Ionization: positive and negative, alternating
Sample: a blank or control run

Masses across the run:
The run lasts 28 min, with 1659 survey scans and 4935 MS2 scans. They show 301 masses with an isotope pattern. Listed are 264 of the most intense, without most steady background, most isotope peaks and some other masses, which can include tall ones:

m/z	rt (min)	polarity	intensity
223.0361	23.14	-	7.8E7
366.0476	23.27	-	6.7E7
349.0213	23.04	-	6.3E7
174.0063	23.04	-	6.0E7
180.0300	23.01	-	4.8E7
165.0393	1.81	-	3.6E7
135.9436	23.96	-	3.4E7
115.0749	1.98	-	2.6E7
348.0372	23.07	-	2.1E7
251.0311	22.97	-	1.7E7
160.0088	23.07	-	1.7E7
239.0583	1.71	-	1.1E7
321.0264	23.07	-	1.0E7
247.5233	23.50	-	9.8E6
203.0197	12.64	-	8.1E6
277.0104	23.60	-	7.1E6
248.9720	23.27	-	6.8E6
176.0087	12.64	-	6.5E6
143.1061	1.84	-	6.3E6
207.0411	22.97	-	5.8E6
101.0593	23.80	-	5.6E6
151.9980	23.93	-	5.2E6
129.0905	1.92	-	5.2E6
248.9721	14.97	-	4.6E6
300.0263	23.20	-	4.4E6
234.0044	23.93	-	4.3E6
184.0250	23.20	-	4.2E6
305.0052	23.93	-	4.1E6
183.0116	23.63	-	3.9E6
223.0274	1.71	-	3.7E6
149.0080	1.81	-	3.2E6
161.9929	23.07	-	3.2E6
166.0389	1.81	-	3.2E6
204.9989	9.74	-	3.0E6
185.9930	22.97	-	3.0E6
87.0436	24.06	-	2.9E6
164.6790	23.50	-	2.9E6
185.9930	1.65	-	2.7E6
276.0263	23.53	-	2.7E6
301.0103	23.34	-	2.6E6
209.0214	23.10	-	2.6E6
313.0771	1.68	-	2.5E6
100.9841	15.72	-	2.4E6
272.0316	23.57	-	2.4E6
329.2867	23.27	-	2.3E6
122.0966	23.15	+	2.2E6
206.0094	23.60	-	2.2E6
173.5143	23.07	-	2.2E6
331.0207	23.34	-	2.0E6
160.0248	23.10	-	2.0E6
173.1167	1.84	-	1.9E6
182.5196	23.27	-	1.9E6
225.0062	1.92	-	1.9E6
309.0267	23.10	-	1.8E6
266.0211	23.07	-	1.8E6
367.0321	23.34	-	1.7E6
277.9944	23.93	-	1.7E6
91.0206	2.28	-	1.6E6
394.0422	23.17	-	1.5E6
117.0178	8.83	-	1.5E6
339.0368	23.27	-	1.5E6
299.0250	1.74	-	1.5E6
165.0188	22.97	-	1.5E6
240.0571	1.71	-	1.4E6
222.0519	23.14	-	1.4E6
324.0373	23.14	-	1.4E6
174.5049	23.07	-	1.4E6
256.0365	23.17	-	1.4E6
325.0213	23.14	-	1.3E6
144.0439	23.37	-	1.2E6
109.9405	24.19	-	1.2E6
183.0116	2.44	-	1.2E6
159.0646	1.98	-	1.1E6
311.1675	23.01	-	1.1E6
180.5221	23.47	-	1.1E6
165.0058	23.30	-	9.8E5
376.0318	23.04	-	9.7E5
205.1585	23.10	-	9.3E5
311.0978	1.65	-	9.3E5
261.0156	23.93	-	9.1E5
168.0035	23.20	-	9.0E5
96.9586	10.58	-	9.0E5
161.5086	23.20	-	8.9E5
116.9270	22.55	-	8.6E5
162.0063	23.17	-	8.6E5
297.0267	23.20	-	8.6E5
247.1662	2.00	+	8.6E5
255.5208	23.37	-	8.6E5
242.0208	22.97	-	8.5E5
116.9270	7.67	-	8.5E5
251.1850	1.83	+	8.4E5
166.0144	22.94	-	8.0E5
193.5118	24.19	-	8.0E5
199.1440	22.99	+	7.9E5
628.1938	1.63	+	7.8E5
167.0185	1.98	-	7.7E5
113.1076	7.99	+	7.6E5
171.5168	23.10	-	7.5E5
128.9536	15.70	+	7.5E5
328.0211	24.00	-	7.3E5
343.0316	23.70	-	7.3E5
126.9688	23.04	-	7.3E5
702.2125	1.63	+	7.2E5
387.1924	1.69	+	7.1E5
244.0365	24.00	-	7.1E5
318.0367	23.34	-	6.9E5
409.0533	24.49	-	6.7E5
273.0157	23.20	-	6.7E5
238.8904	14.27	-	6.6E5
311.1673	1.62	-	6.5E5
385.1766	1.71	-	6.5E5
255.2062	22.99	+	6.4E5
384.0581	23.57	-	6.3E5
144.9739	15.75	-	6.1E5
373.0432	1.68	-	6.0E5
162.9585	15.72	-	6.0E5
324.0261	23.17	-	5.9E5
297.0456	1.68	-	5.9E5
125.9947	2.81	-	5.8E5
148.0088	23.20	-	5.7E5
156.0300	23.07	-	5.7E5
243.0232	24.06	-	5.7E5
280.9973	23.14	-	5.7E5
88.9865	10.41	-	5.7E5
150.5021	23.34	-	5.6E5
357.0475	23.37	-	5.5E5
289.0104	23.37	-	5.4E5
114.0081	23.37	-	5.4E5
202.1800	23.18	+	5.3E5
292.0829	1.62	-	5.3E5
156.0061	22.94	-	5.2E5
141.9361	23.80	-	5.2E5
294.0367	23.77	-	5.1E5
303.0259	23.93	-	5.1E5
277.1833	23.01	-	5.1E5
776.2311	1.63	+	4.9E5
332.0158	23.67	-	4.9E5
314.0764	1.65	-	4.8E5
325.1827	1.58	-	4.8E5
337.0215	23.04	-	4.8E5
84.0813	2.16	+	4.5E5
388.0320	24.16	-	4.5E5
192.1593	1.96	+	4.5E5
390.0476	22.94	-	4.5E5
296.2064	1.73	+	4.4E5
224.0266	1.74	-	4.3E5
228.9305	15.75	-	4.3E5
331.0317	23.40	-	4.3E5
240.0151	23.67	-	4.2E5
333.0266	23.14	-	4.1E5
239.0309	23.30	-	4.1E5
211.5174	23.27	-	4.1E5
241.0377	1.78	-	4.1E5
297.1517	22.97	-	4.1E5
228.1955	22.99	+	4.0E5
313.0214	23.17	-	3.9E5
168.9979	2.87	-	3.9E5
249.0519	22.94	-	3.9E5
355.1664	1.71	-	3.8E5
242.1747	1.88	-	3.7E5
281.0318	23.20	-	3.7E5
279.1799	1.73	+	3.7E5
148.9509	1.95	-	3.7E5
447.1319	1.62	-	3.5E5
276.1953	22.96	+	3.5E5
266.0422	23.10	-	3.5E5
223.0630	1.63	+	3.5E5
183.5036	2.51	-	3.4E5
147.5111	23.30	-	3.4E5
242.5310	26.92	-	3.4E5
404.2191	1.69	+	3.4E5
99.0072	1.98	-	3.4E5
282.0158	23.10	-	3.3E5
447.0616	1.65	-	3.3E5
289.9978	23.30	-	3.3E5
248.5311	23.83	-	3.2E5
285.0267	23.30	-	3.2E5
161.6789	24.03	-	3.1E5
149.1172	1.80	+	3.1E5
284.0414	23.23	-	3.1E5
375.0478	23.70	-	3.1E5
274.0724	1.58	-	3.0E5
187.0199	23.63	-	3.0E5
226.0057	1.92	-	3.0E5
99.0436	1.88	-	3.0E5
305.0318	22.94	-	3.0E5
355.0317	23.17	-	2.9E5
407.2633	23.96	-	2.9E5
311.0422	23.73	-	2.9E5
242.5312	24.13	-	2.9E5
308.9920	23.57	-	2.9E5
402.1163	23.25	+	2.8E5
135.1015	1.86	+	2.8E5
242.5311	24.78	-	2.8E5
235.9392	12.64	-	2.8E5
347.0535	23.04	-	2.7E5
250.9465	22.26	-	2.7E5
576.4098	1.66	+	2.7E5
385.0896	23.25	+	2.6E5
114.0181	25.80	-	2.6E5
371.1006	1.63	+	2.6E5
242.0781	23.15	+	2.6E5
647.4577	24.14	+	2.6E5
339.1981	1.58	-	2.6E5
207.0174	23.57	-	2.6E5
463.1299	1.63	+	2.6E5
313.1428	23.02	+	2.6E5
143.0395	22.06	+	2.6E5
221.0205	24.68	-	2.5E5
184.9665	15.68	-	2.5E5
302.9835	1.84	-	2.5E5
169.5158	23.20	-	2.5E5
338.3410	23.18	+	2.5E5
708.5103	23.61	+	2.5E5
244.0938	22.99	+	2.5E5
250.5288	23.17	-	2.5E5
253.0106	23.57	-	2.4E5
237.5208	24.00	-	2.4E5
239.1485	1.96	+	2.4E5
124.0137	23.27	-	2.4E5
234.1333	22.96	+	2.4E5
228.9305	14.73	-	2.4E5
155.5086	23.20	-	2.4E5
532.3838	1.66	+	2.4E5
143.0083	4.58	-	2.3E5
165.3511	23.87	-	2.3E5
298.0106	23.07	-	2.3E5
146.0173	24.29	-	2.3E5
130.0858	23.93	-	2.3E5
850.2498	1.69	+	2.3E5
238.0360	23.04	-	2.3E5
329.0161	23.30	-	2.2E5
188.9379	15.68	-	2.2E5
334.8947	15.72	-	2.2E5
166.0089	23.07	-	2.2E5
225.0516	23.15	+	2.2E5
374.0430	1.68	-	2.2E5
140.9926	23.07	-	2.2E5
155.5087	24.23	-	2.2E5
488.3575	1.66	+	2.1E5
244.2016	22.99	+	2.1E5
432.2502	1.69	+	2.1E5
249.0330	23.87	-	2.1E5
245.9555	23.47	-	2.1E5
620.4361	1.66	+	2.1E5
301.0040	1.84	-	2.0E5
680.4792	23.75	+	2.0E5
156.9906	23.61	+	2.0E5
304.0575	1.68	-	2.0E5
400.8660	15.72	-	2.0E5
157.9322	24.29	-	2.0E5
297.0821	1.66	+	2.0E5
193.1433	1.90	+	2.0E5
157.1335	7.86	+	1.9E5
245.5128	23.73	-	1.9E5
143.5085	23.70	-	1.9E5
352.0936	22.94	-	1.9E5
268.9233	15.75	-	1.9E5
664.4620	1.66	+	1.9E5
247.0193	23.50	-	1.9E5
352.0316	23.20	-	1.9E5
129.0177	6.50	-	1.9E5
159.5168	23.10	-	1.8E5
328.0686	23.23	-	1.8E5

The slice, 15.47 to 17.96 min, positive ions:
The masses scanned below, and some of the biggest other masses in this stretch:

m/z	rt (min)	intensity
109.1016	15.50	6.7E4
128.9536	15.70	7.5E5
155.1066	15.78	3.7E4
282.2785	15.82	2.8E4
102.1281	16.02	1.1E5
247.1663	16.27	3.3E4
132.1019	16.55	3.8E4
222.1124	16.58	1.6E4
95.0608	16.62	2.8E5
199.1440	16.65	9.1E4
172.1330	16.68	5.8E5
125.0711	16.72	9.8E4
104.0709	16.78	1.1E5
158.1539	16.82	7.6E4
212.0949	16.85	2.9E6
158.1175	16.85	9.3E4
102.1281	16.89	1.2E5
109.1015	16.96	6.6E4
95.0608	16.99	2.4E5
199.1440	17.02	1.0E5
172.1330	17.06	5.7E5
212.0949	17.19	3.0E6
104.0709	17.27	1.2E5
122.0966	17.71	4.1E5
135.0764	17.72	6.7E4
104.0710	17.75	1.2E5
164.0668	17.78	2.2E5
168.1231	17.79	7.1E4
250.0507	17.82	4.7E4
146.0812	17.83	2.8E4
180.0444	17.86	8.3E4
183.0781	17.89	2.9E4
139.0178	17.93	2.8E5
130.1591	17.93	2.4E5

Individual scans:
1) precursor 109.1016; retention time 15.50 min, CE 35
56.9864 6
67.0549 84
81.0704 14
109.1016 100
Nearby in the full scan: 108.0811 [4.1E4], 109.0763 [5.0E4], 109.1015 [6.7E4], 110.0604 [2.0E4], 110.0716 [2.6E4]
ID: Tentative composition C8H13+. Confidence 0.87.
Candidates, with the chance of each: 5-methylhepta-1,3,4-triene, C=CC=C=C(C)CC as [M+H]+ (0.05); octa-1,5,6-triene, C=CCCC=C=CC as [M+H]+ (0.04); Oct-1-en-3-one, C=CC(=O)CCCCC as [M+H-H2O]+ (0.04); other (0.87)
Annotated peaks: 109.1016: C8H13+ precursor; 81.0704: C6H9+; 67.0549: C5H7+

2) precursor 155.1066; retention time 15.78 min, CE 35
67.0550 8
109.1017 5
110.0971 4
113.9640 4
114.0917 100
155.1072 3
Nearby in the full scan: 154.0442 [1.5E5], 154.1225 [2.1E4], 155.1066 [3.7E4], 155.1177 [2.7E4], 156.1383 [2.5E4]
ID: Tentative composition C9H15O2+. This ion alone may not settle the call. Much of the strong signal is not assigned to this ion. The spectrum may be mixed.

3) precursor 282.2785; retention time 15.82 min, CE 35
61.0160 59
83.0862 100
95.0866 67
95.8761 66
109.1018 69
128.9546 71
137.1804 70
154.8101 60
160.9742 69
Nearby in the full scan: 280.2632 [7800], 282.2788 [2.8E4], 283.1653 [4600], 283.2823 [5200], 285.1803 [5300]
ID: Tentative composition C18H36NO+. Much of the strong signal is not assigned to this ion.

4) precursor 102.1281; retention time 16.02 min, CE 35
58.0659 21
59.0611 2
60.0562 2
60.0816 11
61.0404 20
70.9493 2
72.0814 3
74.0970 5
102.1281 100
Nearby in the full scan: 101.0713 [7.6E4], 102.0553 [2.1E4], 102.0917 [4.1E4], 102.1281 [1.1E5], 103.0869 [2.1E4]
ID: The ion is C6H16N+. Confidence 0.92. Class: Organonitrogen compounds.
Annotated peaks: 102.1281: C6H16N+ precursor; 74.0970: C4H12N+; 72.0814: C4H10N+; 60.0816: C3H10N+; 58.0659: C3H8N+

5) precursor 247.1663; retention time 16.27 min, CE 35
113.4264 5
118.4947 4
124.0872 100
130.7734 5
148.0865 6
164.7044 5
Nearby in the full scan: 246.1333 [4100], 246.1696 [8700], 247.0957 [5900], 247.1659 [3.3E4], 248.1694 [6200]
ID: Tentative composition C12H19N6+. Confidence 0.74.
Annotated peaks: 148.0865: C8H10N3+; 124.0872: C6H10N3+

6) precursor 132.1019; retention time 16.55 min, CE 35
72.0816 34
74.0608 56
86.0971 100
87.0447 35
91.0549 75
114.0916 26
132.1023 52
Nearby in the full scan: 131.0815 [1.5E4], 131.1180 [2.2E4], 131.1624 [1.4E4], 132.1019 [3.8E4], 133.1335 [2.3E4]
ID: The ion is C6H14NO2+. Confidence 0.97.
Annotated peaks: 132.1023: C6H14NO2+ precursor; 114.0916: C6H12NO+; 87.0447: C4H7O2+; 86.0971: C5H12N+; 74.0608: C3H8NO+; 72.0816: C4H10N+

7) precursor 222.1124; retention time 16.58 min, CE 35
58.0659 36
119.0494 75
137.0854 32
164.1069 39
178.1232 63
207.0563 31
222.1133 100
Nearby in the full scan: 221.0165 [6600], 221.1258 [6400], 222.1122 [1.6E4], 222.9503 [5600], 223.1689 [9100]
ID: Tentative composition C12H16NO3+. This spectrum alone may not be enough to confirm it. Confidence 0.76.
Annotated peaks: 222.1133: C12H16NO3+ precursor; 178.1232: C11H16NO+; 164.1069: C10H14NO+; 119.0494: C8H7O+; 58.0659: C3H8N+

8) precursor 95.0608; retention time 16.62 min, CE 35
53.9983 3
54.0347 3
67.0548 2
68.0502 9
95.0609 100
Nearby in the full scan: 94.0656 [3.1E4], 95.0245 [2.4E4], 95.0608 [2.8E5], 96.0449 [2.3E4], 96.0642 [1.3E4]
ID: The ion is C5H7N2+. Confidence 1.00.
Annotated peaks: 95.0609: C5H7N2+ precursor; 68.0502: C4H6N+; 54.0347: C3H4N+

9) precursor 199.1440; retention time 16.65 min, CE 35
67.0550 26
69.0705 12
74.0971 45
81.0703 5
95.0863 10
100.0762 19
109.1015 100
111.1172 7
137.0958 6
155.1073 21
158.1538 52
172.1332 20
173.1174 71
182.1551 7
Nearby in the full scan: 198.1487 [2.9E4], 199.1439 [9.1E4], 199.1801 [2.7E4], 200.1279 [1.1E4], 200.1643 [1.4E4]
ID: The ion is C10H19N2O2+. Confidence 0.96.
Annotated peaks: 172.1332: C9H18NO2+; 155.1073: C9H15O2+; 137.0958: C9H13O+; 111.1172: C8H15+; 109.1015: C8H13+; 100.0762: C5H10NO+; 95.0863: C7H11+; 81.0703: C6H9+; 74.0971: C4H12N+; 69.0705: C5H9+; 67.0550: C5H7+

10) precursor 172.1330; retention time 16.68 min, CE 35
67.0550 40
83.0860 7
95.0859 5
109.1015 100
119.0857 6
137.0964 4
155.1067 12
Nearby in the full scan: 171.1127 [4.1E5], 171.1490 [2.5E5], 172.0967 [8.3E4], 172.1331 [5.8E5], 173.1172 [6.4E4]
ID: The ion is C9H18NO2+. Confidence 1.00.
Annotated peaks: 155.1067: C9H15O2+; 119.0857: C9H11+; 109.1015: C8H13+; 95.0859: C7H11+; 83.0860: C6H11+; 67.0550: C5H7+

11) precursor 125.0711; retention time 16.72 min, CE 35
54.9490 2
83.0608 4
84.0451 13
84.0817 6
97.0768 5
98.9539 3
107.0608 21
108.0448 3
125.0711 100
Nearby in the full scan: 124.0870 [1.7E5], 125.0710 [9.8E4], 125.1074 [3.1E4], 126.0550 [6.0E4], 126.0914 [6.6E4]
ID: The ion is C6H9N2O+. Confidence 1.00.
Annotated peaks: 125.0711: C6H9N2O+ precursor; 108.0448: C6H6NO+; 107.0608: C6H7N2+; 97.0768: C5H9N2+; 84.0451: C4H6NO+; 83.0608: C4H7N2+

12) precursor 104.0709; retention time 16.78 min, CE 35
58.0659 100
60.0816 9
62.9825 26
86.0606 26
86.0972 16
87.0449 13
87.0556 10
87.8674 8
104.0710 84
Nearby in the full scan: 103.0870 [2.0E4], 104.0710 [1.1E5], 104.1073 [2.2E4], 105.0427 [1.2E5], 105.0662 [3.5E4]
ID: Ion C4H10NO2+, likely [M+H]+ of C4H9NO2; structure open. Confidence 0.81.
Annotated peaks: 104.0710: C4H10NO2+ precursor; 87.0449: C4H7O2+; 86.0606: C4H8NO+; 60.0816: C3H10N+; 58.0659: C3H8N+

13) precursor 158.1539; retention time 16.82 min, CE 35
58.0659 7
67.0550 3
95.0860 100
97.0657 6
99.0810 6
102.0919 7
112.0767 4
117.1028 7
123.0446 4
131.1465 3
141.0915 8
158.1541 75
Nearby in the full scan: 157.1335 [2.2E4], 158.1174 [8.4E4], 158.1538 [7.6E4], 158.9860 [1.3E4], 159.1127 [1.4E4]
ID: The ion is C9H20NO+. Confidence 0.92.
Annotated peaks: 158.1541: C9H20NO+ precursor; 102.0919: C5H12NO+; 99.0810: C6H11O+; 95.0860: C7H11+; 58.0659: C3H8N+

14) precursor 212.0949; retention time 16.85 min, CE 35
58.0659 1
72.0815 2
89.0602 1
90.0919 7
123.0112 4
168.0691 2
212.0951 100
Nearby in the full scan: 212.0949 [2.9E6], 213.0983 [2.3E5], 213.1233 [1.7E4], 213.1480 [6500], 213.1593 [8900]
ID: The ion is C7H18NO4S+. Confidence 1.00. Class: Organic sulfonic acids and derivatives.
Annotated peaks: 212.0951: C7H18NO4S+ precursor; 168.0691: C5H14NO3S+; 123.0112: C3H7O3S+; 90.0919: C4H12NO+; 89.0602: C4H9O2+; 72.0815: C4H10N+; 58.0659: C3H8N+

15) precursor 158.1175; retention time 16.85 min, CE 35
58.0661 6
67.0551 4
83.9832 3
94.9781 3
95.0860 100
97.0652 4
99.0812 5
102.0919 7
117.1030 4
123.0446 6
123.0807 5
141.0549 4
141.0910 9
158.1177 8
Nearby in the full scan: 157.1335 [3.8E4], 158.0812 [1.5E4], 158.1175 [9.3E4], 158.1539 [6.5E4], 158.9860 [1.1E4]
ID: The ion is C8H16NO2+. Confidence 1.00.
Annotated peaks: 158.1177: C8H16NO2+ precursor; 141.0910: C8H13O2+; 123.0807: C8H11O+; 102.0919: C5H12NO+; 99.0812: C6H11O+; 95.0860: C7H11+; 58.0661: C3H8N+

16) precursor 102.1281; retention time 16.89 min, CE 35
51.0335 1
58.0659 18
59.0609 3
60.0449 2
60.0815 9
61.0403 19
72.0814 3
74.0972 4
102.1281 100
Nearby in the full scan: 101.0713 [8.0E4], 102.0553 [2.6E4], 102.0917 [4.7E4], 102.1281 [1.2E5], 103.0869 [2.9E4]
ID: Ion C6H16N+, likely [M+H]+ of C6H15N; structure open. Confidence 0.89.
Candidates for C6H15N [M+H]+, with the chance of each: Triethylamine, CCN(CC)CC (0.35); other (0.65)
Annotated peaks: 102.1281: C6H16N+ precursor; 74.0972: C4H12N+; 72.0814: C4H10N+; 60.0815: C3H10N+; 58.0659: C3H8N+

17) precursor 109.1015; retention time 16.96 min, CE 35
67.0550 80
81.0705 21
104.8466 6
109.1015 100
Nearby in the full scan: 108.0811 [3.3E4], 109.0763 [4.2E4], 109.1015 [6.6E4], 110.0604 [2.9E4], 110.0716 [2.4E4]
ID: The ion is C8H13+. Confidence 0.93.
Annotated peaks: 109.1015: C8H13+ precursor; 81.0705: C6H9+; 67.0550: C5H7+

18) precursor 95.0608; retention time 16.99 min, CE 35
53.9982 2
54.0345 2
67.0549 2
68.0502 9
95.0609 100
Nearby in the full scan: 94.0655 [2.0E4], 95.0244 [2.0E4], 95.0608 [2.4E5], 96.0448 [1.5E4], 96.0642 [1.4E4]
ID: Ion C5H7N2+, likely [M+H]+ of C5H6N2; structure open. Confidence 0.90.
Candidates for C5H6N2 [M+H]+, with the chance of each: Glutaronitrile, N#CCCCC#N (0.15); 2-methylpyrazine, Cc1cnccn1 (0.07); other (0.78)
Annotated peaks: 95.0609: C5H7N2+ precursor; 68.0502: C4H6N+; 54.0345: C3H4N+

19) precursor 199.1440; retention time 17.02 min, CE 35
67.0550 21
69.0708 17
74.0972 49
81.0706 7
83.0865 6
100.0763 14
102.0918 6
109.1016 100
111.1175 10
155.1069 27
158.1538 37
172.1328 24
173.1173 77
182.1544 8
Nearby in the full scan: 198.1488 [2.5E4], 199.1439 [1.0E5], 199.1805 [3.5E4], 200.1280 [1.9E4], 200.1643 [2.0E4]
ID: The ion is C10H19N2O2+. Confidence 0.96.
Annotated peaks: 172.1328: C9H18NO2+; 155.1069: C9H15O2+; 111.1175: C8H15+; 109.1016: C8H13+; 102.0918: C5H12NO+; 100.0763: C5H10NO+; 83.0865: C6H11+; 81.0706: C6H9+; 74.0972: C4H12N+; 69.0708: C5H9+; 67.0550: C5H7+

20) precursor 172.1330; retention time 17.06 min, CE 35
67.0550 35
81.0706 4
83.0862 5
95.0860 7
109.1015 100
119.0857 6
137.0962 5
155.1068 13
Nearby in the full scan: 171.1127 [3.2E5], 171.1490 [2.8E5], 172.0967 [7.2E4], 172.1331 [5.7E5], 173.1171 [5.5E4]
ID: The ion is C9H18NO2+. Confidence 1.00.
Annotated peaks: 155.1068: C9H15O2+; 137.0962: C9H13O+; 119.0857: C9H11+; 109.1015: C8H13+; 95.0860: C7H11+; 83.0862: C6H11+; 81.0706: C6H9+; 67.0550: C5H7+

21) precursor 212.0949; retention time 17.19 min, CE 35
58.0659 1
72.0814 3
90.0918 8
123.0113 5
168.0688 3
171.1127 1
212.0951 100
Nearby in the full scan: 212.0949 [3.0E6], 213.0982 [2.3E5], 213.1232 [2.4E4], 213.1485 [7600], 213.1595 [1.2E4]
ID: The ion is C7H18NO4S+. Confidence 1.00. Class: Organic sulfonic acids and derivatives.
Annotated peaks: 212.0951: C7H18NO4S+ precursor; 168.0688: C5H14NO3S+; 123.0113: C3H7O3S+; 90.0918: C4H12NO+; 72.0814: C4H10N+; 58.0659: C3H8N+

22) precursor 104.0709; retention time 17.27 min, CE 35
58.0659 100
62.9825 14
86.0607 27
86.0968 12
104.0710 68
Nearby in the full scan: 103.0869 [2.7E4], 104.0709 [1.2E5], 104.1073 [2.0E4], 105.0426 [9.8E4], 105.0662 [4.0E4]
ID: Ion C4H10NO2+, likely [M+H]+ of C4H9NO2; structure open. Confidence 0.83.
Annotated peaks: 104.0710: C4H10NO2+ precursor; 86.0607: C4H8NO+; 58.0659: C3H8N+

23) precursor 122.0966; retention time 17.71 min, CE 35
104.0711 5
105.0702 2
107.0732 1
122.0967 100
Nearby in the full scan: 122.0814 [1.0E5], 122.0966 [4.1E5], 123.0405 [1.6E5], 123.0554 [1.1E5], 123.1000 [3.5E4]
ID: Tentative composition C8H12N+.

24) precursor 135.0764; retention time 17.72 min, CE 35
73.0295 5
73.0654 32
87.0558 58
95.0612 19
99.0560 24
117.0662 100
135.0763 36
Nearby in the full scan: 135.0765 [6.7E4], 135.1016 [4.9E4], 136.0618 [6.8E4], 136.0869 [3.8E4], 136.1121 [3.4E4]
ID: Ion C4H11N2O3+, likely [M+H]+ of C4H10N2O3; structure open. Confidence 0.71.
Annotated peaks: 135.0763: C4H11N2O3+ precursor; 117.0662: C4H9N2O2+; 99.0560: C4H7N2O+; 87.0558: C3H7N2O+; 73.0295: C3H5O2+

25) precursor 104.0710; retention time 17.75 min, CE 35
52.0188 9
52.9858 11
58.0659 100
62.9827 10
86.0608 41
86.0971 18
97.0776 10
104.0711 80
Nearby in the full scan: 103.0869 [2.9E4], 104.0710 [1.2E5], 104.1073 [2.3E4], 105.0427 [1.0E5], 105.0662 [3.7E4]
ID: Ion C4H10NO2+, likely [M+H]+ of C4H9NO2; structure open. Confidence 0.80.
Annotated peaks: 104.0711: C4H10NO2+ precursor; 86.0608: C4H8NO+; 58.0659: C3H8N+; 52.0188: C3H2N+

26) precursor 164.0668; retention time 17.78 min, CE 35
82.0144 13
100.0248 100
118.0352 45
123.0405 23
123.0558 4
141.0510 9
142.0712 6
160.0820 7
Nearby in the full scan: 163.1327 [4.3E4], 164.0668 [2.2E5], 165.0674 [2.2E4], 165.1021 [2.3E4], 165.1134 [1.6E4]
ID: Reads as magnesium adduct ion (MgC6H10N3O+). Confidence 0.56.

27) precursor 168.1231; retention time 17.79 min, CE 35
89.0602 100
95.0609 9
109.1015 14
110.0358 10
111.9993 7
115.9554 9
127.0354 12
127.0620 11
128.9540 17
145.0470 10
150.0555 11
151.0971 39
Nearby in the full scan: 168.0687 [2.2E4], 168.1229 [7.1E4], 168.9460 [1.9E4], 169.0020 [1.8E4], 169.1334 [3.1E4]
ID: Tentative composition C6H18NO4+. Confidence 0.53.
Candidates for C6H14O4 [M+NH4]+, with the chance of each: Triethylene glycol, OCCOCCOCCO (0.39); other (0.61)
Annotated peaks: 151.0971: C6H15O4+; 89.0602: C4H9O2+

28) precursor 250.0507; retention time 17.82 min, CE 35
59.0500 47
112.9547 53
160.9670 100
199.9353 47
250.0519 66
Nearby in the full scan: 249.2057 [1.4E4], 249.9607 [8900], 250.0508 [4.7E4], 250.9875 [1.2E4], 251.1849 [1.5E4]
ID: The ion is C7H17KNO4S+. This ion alone may not settle the call. Confidence 0.98.
Annotated peaks: 250.0519: C7H17KNO4S+ precursor; 160.9670: C3H6KO3S+; 59.0500: C3H7O+

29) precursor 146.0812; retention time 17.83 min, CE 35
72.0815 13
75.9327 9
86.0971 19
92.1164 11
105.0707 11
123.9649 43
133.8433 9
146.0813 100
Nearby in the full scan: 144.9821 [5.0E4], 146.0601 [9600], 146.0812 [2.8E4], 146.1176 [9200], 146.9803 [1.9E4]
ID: Tentative composition C6H12NO3+. This scan alone may not settle the call.

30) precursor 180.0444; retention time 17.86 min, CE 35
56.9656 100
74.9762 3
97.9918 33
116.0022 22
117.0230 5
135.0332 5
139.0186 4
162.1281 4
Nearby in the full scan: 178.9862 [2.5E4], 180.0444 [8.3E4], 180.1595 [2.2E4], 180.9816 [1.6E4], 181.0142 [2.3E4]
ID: Reads as calcium adduct ion (CaC6H10N3O+). Confidence 0.90.

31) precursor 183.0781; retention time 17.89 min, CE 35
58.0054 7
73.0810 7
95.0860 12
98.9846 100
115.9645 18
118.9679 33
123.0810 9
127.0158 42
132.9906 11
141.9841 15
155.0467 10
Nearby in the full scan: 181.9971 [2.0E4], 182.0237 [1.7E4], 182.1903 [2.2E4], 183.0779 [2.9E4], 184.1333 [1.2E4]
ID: [M+H]+ of C6H15O4P; a weak lead is Triethyl phosphate, CCOP(=O)(OCC)OCC or something close to it. Confidence 0.64. Class: Organic phosphoric acids and derivatives. The spectrum may be mixed.
Candidates for C6H15O4P [M+H]+, with the chance of each: Triethyl phosphate, CCOP(=O)(OCC)OCC (0.37); other (0.63)
Annotated peaks: 155.0467: C4H12O4P+; 127.0158: C2H8O4P+; 98.9846: H4O4P+

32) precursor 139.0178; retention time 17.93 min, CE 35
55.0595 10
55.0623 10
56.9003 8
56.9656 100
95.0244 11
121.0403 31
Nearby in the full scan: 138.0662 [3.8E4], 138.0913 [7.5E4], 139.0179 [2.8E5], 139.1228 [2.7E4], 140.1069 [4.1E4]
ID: Reads as inorganic or metal-containing ion. This scan alone may not settle the call. Confidence 0.77.

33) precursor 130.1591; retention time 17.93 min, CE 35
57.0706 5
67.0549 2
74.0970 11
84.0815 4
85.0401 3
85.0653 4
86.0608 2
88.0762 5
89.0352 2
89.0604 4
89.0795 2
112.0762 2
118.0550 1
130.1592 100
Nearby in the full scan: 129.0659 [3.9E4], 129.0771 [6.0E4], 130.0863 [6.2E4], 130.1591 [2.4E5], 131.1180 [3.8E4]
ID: The ion is C8H20N+.

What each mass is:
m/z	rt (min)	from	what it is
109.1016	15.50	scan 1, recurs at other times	tentatively C8H13+ (perhaps background, or a peak's tail)
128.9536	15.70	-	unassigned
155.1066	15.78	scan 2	tentatively C9H15O2+ (the spectrum may be mixed)
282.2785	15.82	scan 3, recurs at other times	tentatively C18H36NO+ (the spectrum may be mixed) (perhaps background, or a peak's tail)
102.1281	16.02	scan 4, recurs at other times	C6H16N+ (perhaps background, or a peak's tail)
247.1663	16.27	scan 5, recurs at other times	tentatively C12H19N6+ (perhaps background, or a peak's tail)
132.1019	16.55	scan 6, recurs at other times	C6H14NO2+ (perhaps background, or a peak's tail)
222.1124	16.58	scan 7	tentatively C12H16NO3+
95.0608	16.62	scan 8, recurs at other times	C5H7N2+ (perhaps background, or a peak's tail)
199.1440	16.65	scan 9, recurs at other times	C10H19N2O2+ (perhaps background, or a peak's tail)
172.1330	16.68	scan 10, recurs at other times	C9H18NO2+ (perhaps background, or a peak's tail)
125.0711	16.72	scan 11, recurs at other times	C6H9N2O+ (perhaps background, or a peak's tail)
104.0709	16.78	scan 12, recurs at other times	probably C4H9NO2 [M+H]+ (perhaps background, or a peak's tail)
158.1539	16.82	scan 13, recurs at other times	C9H20NO+ (perhaps background, or a peak's tail)
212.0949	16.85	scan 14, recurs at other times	C7H18NO4S+ (perhaps background, or a peak's tail)
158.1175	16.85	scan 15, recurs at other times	C8H16NO2+ (perhaps background, or a peak's tail)
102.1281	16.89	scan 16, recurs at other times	probably C6H15N [M+H]+ (perhaps background, or a peak's tail)
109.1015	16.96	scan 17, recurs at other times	C8H13+ (perhaps background, or a peak's tail)
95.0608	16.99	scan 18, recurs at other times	probably C5H6N2 [M+H]+ (perhaps background, or a peak's tail)
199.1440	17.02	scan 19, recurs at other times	C10H19N2O2+ (perhaps background, or a peak's tail)
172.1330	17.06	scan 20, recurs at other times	C9H18NO2+ (perhaps background, or a peak's tail)
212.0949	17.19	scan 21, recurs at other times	C7H18NO4S+ (perhaps background, or a peak's tail)
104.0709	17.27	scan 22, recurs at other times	probably C4H9NO2 [M+H]+ (perhaps background, or a peak's tail)
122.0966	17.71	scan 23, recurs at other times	tentatively C8H12N+ (perhaps background, or a peak's tail)
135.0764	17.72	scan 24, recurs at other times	probably C4H10N2O3 [M+H]+ (perhaps background, or a peak's tail)
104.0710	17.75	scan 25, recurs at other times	probably C4H9NO2 [M+H]+ (perhaps background, or a peak's tail)
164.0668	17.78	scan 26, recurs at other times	probably a magnesium adduct ion (perhaps background, or a peak's tail)
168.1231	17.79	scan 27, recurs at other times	tentatively C6H18NO4+ (perhaps background, or a peak's tail)
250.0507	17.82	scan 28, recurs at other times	probably C7H17KNO4S+ (perhaps background, or a peak's tail)
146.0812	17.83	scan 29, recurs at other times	tentatively C6H12NO3+ (perhaps background, or a peak's tail)
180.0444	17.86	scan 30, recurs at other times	probably a calcium adduct ion (perhaps background, or a peak's tail)
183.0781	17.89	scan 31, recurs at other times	tentatively Triethyl phosphate or an isomer, C6H15O4P [M+H]+ (the spectrum may be mixed), usually a lab contaminant (perhaps background, or a peak's tail)
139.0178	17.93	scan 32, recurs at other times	probably an inorganic or metal-containing ion (perhaps background, or a peak's tail)
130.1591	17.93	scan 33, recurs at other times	probably C8H20N+ (perhaps background, or a peak's tail)